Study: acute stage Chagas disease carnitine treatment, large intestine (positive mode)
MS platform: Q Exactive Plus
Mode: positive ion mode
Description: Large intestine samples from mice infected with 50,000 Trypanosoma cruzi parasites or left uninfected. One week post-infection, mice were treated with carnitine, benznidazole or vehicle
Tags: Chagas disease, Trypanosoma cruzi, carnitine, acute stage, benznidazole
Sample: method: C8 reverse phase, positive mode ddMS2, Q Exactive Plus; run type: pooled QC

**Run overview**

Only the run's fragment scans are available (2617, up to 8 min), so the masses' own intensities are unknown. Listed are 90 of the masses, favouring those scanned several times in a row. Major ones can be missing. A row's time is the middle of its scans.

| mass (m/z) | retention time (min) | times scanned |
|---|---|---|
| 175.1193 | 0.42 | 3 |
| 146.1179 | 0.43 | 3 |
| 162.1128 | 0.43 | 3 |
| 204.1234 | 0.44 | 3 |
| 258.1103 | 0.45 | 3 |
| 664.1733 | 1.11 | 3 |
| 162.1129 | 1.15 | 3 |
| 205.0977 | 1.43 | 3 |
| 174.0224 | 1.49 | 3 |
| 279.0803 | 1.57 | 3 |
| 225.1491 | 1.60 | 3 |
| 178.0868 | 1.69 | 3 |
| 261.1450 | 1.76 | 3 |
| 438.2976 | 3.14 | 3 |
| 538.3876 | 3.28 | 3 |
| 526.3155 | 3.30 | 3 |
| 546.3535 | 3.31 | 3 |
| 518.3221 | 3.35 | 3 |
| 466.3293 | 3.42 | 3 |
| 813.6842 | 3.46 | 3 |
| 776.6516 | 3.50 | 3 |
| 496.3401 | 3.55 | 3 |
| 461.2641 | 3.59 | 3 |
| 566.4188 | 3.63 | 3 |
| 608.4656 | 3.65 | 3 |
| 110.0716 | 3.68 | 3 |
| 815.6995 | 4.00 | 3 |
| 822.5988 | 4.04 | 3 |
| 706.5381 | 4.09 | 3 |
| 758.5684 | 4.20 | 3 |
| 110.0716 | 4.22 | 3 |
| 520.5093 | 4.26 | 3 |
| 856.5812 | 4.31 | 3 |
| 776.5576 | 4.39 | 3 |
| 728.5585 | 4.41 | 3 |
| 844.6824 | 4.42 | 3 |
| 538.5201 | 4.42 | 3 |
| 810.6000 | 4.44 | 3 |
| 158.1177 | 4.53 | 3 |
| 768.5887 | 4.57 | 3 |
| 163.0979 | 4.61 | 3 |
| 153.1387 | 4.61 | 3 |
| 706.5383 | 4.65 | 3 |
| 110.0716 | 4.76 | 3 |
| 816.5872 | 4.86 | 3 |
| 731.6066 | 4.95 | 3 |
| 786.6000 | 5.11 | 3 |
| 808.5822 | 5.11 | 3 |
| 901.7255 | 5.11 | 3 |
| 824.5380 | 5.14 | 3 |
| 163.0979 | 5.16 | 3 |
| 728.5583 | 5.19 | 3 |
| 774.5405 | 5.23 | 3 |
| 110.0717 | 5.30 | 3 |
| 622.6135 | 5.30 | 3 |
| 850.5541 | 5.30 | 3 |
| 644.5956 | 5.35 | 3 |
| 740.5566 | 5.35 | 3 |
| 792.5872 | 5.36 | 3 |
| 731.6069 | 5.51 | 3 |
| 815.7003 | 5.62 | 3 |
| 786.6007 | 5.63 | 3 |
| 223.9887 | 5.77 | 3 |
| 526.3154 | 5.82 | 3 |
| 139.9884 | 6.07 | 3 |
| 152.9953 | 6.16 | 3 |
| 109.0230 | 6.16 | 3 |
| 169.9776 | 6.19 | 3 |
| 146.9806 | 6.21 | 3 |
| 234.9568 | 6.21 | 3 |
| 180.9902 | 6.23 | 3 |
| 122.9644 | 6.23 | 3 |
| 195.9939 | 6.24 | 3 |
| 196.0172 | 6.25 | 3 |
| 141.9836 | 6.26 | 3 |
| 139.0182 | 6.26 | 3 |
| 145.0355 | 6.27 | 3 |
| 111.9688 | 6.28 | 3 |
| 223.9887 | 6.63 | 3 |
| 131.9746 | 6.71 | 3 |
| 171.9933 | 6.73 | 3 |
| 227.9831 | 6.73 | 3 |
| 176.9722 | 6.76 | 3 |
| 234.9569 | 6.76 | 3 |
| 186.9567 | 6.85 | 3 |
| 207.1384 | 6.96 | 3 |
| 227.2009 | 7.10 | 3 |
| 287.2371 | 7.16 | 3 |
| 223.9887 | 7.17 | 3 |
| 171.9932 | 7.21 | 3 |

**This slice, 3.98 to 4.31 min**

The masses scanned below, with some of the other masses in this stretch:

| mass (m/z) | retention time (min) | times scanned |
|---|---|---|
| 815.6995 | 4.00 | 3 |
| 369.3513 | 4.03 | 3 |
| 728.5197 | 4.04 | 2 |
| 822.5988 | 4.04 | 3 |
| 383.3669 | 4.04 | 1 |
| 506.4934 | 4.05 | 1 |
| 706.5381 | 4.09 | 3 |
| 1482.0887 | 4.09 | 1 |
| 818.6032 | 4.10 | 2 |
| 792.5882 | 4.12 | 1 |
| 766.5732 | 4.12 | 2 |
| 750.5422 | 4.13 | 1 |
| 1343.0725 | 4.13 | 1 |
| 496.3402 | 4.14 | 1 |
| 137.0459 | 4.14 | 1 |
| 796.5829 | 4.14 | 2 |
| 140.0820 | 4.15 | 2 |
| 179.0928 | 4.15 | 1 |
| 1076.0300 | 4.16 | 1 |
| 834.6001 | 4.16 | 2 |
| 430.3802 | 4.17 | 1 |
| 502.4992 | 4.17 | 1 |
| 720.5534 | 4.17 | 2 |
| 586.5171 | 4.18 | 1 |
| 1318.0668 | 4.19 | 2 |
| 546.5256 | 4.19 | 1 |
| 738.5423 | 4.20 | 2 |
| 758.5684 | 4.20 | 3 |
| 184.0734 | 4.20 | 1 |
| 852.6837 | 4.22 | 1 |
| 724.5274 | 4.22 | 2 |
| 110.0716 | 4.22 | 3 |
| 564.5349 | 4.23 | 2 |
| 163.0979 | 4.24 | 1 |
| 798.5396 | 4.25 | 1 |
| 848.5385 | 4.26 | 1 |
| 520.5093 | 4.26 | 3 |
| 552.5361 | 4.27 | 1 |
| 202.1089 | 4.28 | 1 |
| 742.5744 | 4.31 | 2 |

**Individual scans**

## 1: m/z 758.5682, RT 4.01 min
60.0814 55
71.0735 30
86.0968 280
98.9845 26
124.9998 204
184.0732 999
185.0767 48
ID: phosphatidylcholine; PC 34:2; C42H80NO8P; [M+H]+. Sum composition; the individual chains are not resolved.
Peaks: 60.0814 C3H10N+; 86.0968 C5H12N+; 124.9998 C2H6O4P+; 184.0732 C5H15NO4P+

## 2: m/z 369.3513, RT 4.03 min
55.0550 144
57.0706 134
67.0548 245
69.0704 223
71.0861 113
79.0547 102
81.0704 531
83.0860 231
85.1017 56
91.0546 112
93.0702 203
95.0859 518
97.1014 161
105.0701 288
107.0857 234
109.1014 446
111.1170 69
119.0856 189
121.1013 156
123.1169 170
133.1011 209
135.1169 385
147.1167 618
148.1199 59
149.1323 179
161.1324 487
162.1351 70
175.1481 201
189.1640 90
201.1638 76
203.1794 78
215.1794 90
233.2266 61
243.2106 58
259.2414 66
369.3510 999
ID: Composition C27H45+; not identified further. Class: Steroids and steroid derivatives.
Peaks: 55.0550 C4H7+; 57.0706 C4H9+; 67.0548 C5H7+; 69.0704 C5H9+; 71.0861 C5H11+; 79.0547 C6H7+; 81.0704 C6H9+; 83.0860 C6H11+; 85.1017 C6H13+; 91.0546 C7H7+; 93.0702 C7H9+; 95.0859 C7H11+; 97.1014 C7H13+; 105.0701 C8H9+; 107.0857 C8H11+; 109.1014 C8H13+; 111.1170 C8H15+; 119.0856 C9H11+; 121.1013 C9H13+; 123.1169 C9H15+; 133.1011 C10H13+; 135.1169 C10H15+; 147.1167 C11H15+; 149.1323 C11H17+; 161.1324 C12H17+; 175.1481 C13H19+; 189.1640 C14H21+; 201.1638 C15H21+; 203.1794 C15H23+; 215.1794 C16H23+; 233.2266 C17H29+; 243.2106 C18H27+; 259.2414 C19H31+; 369.3510 C27H45+ (precursor)

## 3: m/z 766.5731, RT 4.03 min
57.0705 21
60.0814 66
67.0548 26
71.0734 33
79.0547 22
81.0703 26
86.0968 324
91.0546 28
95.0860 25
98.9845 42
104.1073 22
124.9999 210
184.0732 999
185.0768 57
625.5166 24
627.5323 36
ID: ether phosphatidylcholine; PC O-36:5; C44H80NO7P; [M+H]+. Only the total of carbons and double bonds is known.
Peaks: 60.0814 C3H10N+; 86.0968 C5H12N+; 98.9845 H4O4P+; 124.9999 C2H6O4P+; 184.0732 C5H15NO4P+

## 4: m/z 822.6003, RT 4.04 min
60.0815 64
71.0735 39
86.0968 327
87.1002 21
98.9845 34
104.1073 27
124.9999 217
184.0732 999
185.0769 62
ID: Composition C47H85NO8P+; not identified further. Class: Glycerophospholipids.
Peaks: 60.0815 C3H10N+; 86.0968 C5H12N+; 124.9999 C2H6O4P+; 184.0732 C5H15NO4P+

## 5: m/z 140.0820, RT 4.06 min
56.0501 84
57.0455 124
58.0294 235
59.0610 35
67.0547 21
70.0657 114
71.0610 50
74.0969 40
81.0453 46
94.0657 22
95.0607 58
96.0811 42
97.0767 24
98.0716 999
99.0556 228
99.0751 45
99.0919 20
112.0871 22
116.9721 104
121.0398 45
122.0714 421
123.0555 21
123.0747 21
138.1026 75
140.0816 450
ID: Composition C6H10N3O+; not identified further.
Peaks: 56.0501 C3H6N+ (C3H4N2O lost); 57.0455 C2H5N2+ (C4H5NO lost); 58.0294 C2H4NO+ (C4H6N2 lost); 70.0657 C4H8N+ (C2H2N2O lost); 71.0610 C3H7N2+ (C3H3NO lost); 81.0453 C4H5N2+ (C2H5NO lost); 95.0607 C5H7N2+ (CH3NO lost); 98.0716 C4H8N3+ (C2H2O lost); 99.0556 C4H7N2O+ (C2H3N lost); 122.0714 C6H8N3+ (H2O lost); 140.0816 C6H10N3O+ (precursor)

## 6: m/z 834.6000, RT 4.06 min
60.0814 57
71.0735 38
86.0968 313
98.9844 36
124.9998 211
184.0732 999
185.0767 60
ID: phosphatidylcholine; PC 40:6; C48H84NO8P; [M+H]+. Sum composition; the individual chains are not resolved.
Peaks: 60.0814 C3H10N+; 86.0968 C5H12N+; 124.9998 C2H6O4P+; 184.0732 C5H15NO4P+

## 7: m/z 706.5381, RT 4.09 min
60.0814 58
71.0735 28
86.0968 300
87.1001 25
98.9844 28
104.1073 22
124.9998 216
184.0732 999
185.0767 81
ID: Fragments are those of a phosphatidylcholine. Mass fits PC 30:0, C38H76NO8P, as [M+H]+. Sum composition; the individual chains are not resolved.
Peaks: 60.0814 C3H10N+; 86.0968 C5H12N+; 124.9998 C2H6O4P+; 184.0732 C5H15NO4P+

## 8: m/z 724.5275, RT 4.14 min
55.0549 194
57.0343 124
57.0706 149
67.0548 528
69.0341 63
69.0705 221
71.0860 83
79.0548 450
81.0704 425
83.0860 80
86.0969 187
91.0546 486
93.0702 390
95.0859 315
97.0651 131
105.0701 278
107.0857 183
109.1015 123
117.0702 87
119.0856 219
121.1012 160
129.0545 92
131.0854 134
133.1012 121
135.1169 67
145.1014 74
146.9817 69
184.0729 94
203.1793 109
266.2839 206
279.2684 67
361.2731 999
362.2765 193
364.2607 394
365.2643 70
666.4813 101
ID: Composition C41H75NO7P+; not identified further. Class: Glycerophospholipids.
Peaks: 55.0549 C4H7+; 57.0343 C3H5O+; 57.0706 C4H9+; 67.0548 C5H7+; 69.0341 C4H5O+; 69.0705 C5H9+; 71.0860 C5H11+; 79.0548 C6H7+; 81.0704 C6H9+; 83.0860 C6H11+; 86.0969 C5H12N+; 91.0546 C7H7+; 93.0702 C7H9+; 95.0859 C7H11+; 97.0651 C6H9O+; 105.0701 C8H9+; 107.0857 C8H11+; 109.1015 C8H13+; 117.0702 C9H9+; 119.0856 C9H11+; 121.1012 C9H13+; 129.0545 C6H9O3+; 131.0854 C10H11+; 133.1012 C10H13+; 135.1169 C10H15+; 145.1014 C11H13+; 184.0729 C5H15NO4P+; 203.1793 C15H23+; 266.2839 C18H36N+; 279.2684 C19H35O+; 361.2731 C23H37O3+; 364.2607 C18H39NO4P+

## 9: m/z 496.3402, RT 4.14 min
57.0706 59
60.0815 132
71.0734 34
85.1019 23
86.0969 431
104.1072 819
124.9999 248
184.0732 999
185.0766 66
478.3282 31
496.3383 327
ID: Fragments are those of a lysophosphatidylcholine. Mass fits LPC 16:0, C24H50NO7P, as [M+H]+. The spectrum gives chain length, not branching or attachment site.
Peaks: 57.0706 C4H9+; 60.0815 C3H10N+; 86.0969 C5H12N+; 104.1072 C5H14NO+; 124.9999 C2H6O4P+; 184.0732 C5H15NO4P+; 496.3383 C24H51NO7P+ (precursor)

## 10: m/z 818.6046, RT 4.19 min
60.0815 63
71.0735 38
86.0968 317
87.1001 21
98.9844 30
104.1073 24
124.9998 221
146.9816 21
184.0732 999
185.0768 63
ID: Ion C48H85NO7P+, likely [M+H]+ of C48H84NO7P; structure open. Class: Glycerophospholipids.
Peaks: 60.0815 C3H10N+; 86.0968 C5H12N+; 124.9998 C2H6O4P+; 184.0732 C5H15NO4P+

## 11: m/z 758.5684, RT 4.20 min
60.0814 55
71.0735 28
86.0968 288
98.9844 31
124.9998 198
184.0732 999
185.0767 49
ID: PC 34:2, C42H80NO8P, [M+H]+; phosphatidylcholine by its class-specific fragments.
Peaks: 60.0814 C3H10N+; 86.0968 C5H12N+; 124.9998 C2H6O4P+; 184.0732 C5H15NO4P+

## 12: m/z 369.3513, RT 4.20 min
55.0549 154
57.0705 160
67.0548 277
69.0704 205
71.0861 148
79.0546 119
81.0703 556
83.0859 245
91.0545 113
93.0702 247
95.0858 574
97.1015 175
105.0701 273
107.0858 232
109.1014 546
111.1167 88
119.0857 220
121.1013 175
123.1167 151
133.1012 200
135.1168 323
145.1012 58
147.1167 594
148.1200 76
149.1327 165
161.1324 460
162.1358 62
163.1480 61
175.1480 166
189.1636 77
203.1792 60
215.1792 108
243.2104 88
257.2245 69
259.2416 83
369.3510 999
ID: Composition C27H45+; not identified further. Class: Steroids and steroid derivatives.
Peaks: 55.0549 C4H7+; 57.0705 C4H9+; 67.0548 C5H7+; 69.0704 C5H9+; 71.0861 C5H11+; 79.0546 C6H7+; 81.0703 C6H9+; 83.0859 C6H11+; 91.0545 C7H7+; 93.0702 C7H9+; 95.0858 C7H11+; 97.1015 C7H13+; 105.0701 C8H9+; 107.0858 C8H11+; 109.1014 C8H13+; 111.1167 C8H15+; 119.0857 C9H11+; 121.1013 C9H13+; 123.1167 C9H15+; 133.1012 C10H13+; 135.1168 C10H15+; 145.1012 C11H13+; 147.1167 C11H15+; 149.1327 C11H17+; 161.1324 C12H17+; 163.1480 C12H19+; 175.1480 C13H19+; 189.1636 C14H21+; 203.1792 C15H23+; 215.1792 C16H23+; 243.2104 C18H27+; 259.2416 C19H31+; 369.3510 C27H45+ (precursor)

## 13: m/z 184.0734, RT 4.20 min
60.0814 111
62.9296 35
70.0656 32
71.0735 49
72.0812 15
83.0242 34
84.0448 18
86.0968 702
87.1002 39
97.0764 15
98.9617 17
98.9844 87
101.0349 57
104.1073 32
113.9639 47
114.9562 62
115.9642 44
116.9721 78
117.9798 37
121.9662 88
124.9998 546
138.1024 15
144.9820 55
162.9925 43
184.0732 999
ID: Composition C5H15NO4P+; not identified further. Possibly formed in the source.
Peaks: 60.0814 C3H10N+; 70.0656 C4H8N+; 86.0968 C5H12N+ (H3PO4 lost); 98.9844 H4O4P+ (C5H11N lost); 104.1073 C5H14NO+ (HPO3 lost); 124.9998 C2H6O4P+ (C3H9N lost); 184.0732 C5H15NO4P+ (precursor)

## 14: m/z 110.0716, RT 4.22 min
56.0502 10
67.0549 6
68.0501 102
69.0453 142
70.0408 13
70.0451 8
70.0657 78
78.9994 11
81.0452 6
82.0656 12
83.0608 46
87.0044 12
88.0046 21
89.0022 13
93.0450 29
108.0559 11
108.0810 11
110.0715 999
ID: Composition C5H8N3+; not identified further.
Peaks: 56.0502 C3H6N+ (C2H2N2 lost); 68.0501 C4H6N+ (CH2N2 lost); 69.0453 C3H5N2+ (C2H3N lost); 70.0657 C4H8N+ (CN2 lost); 83.0608 C4H7N2+ (HCN lost); 93.0450 C5H5N2+ (NH3 lost); 110.0715 C5H8N3+ (precursor)

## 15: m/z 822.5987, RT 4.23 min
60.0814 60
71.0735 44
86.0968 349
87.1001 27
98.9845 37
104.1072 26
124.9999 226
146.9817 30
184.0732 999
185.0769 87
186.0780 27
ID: Ion formula probably C47H85NO8P+.
Peaks: 60.0814 C3H10N+; 86.0968 C5H12N+; 124.9999 C2H6O4P+; 184.0732 C5H15NO4P+

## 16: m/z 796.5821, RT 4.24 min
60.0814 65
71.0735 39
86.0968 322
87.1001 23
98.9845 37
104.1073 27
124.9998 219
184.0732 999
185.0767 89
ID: Composition C45H83NO8P+; not identified further. Class: Glycerophospholipids.
Peaks: 60.0814 C3H10N+; 86.0968 C5H12N+; 124.9998 C2H6O4P+; 184.0732 C5H15NO4P+

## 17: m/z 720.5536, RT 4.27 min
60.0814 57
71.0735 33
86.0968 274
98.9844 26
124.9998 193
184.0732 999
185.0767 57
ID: PC 31:0, C39H78NO8P, [M+H]+; phosphatidylcholine by its class-specific fragments.
Peaks: 60.0814 C3H10N+; 86.0968 C5H12N+; 124.9998 C2H6O4P+; 184.0732 C5H15NO4P+

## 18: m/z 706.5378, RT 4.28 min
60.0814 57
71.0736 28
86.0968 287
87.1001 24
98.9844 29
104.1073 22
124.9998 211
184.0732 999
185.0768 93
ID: Lipid: PC 30:0 (C38H76NO8P, [M+H]+). Sum composition; the individual chains are not resolved.
Peaks: 60.0814 C3H10N+; 86.0968 C5H12N+; 124.9998 C2H6O4P+; 184.0732 C5H15NO4P+

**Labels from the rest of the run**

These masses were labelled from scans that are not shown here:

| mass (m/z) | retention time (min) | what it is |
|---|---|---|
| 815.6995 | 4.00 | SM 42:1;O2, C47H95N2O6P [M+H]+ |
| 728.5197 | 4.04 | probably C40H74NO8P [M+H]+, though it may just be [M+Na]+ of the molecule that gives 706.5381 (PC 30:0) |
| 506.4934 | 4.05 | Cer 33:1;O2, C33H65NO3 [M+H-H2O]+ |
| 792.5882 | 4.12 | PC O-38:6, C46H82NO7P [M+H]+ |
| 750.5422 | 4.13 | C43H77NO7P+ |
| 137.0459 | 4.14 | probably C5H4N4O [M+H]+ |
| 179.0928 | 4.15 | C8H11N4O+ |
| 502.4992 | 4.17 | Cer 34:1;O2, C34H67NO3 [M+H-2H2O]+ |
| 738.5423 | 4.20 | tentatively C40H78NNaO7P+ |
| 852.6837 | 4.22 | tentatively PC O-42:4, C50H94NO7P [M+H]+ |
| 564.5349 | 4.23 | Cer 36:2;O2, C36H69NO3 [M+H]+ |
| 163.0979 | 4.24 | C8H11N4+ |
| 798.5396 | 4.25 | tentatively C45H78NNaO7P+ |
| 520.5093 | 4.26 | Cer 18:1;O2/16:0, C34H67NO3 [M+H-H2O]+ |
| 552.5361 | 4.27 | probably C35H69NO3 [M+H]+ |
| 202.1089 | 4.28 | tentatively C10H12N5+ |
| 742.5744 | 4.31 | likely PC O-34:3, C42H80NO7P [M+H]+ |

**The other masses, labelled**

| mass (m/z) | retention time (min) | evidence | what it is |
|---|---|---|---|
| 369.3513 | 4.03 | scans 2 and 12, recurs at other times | C27H45+ (perhaps background, or a peak's tail) |
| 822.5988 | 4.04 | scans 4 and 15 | C47H85NO8P+ |
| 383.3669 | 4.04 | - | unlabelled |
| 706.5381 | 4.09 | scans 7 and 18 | PC 30:0, C38H76NO8P [M+H]+ |
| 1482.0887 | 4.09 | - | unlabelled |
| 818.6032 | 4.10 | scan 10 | probably C48H84NO7P [M+H]+ |
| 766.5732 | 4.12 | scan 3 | PC O-36:5, C44H80NO7P [M+H]+ |
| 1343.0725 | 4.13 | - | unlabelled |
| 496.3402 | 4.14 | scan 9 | LPC 16:0, C24H50NO7P [M+H]+ |
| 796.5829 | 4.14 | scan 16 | C45H83NO8P+ |
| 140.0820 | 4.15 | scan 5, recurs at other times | C6H10N3O+ (perhaps background, or a peak's tail) |
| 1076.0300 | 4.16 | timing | probably [2M+H]+ of the molecule that gives 502.4992 (Cer 34:1;O2) |
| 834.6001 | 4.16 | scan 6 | PC 40:6, C48H84NO8P [M+H]+ |
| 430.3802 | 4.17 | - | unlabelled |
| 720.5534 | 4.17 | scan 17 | PC 31:0, C39H78NO8P [M+H]+ |
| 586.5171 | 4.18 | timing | probably [M+Na]+ of the molecule that gives 564.5349 (Cer 36:2;O2) |
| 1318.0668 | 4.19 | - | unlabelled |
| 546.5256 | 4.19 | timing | probably [M+H-H2O]+ of the molecule that gives 564.5349 (Cer 36:2;O2) |
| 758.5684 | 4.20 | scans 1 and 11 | PC 34:2, C42H80NO8P [M+H]+ |
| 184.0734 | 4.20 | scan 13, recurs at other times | C5H15NO4P+ (perhaps background, or a peak's tail) |
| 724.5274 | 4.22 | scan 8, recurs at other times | C41H75NO7P+ (perhaps background, or a peak's tail) |
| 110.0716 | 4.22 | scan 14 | C5H8N3+ |
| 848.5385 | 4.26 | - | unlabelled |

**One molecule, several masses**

- At 4.17 min, 2 masses probably come from one molecule, Cer 34:1;O2 (C34H67NO3): 502.4992 [M+H-2H2O]+ and 1076.0300 [2M+H]+.
- At 4.23 min, 3 masses probably come from one molecule, Cer 36:2;O2 (C36H69NO3): 564.5349 [M+H]+, 586.5171 [M+Na]+ and 546.5256 [M+H-H2O]+.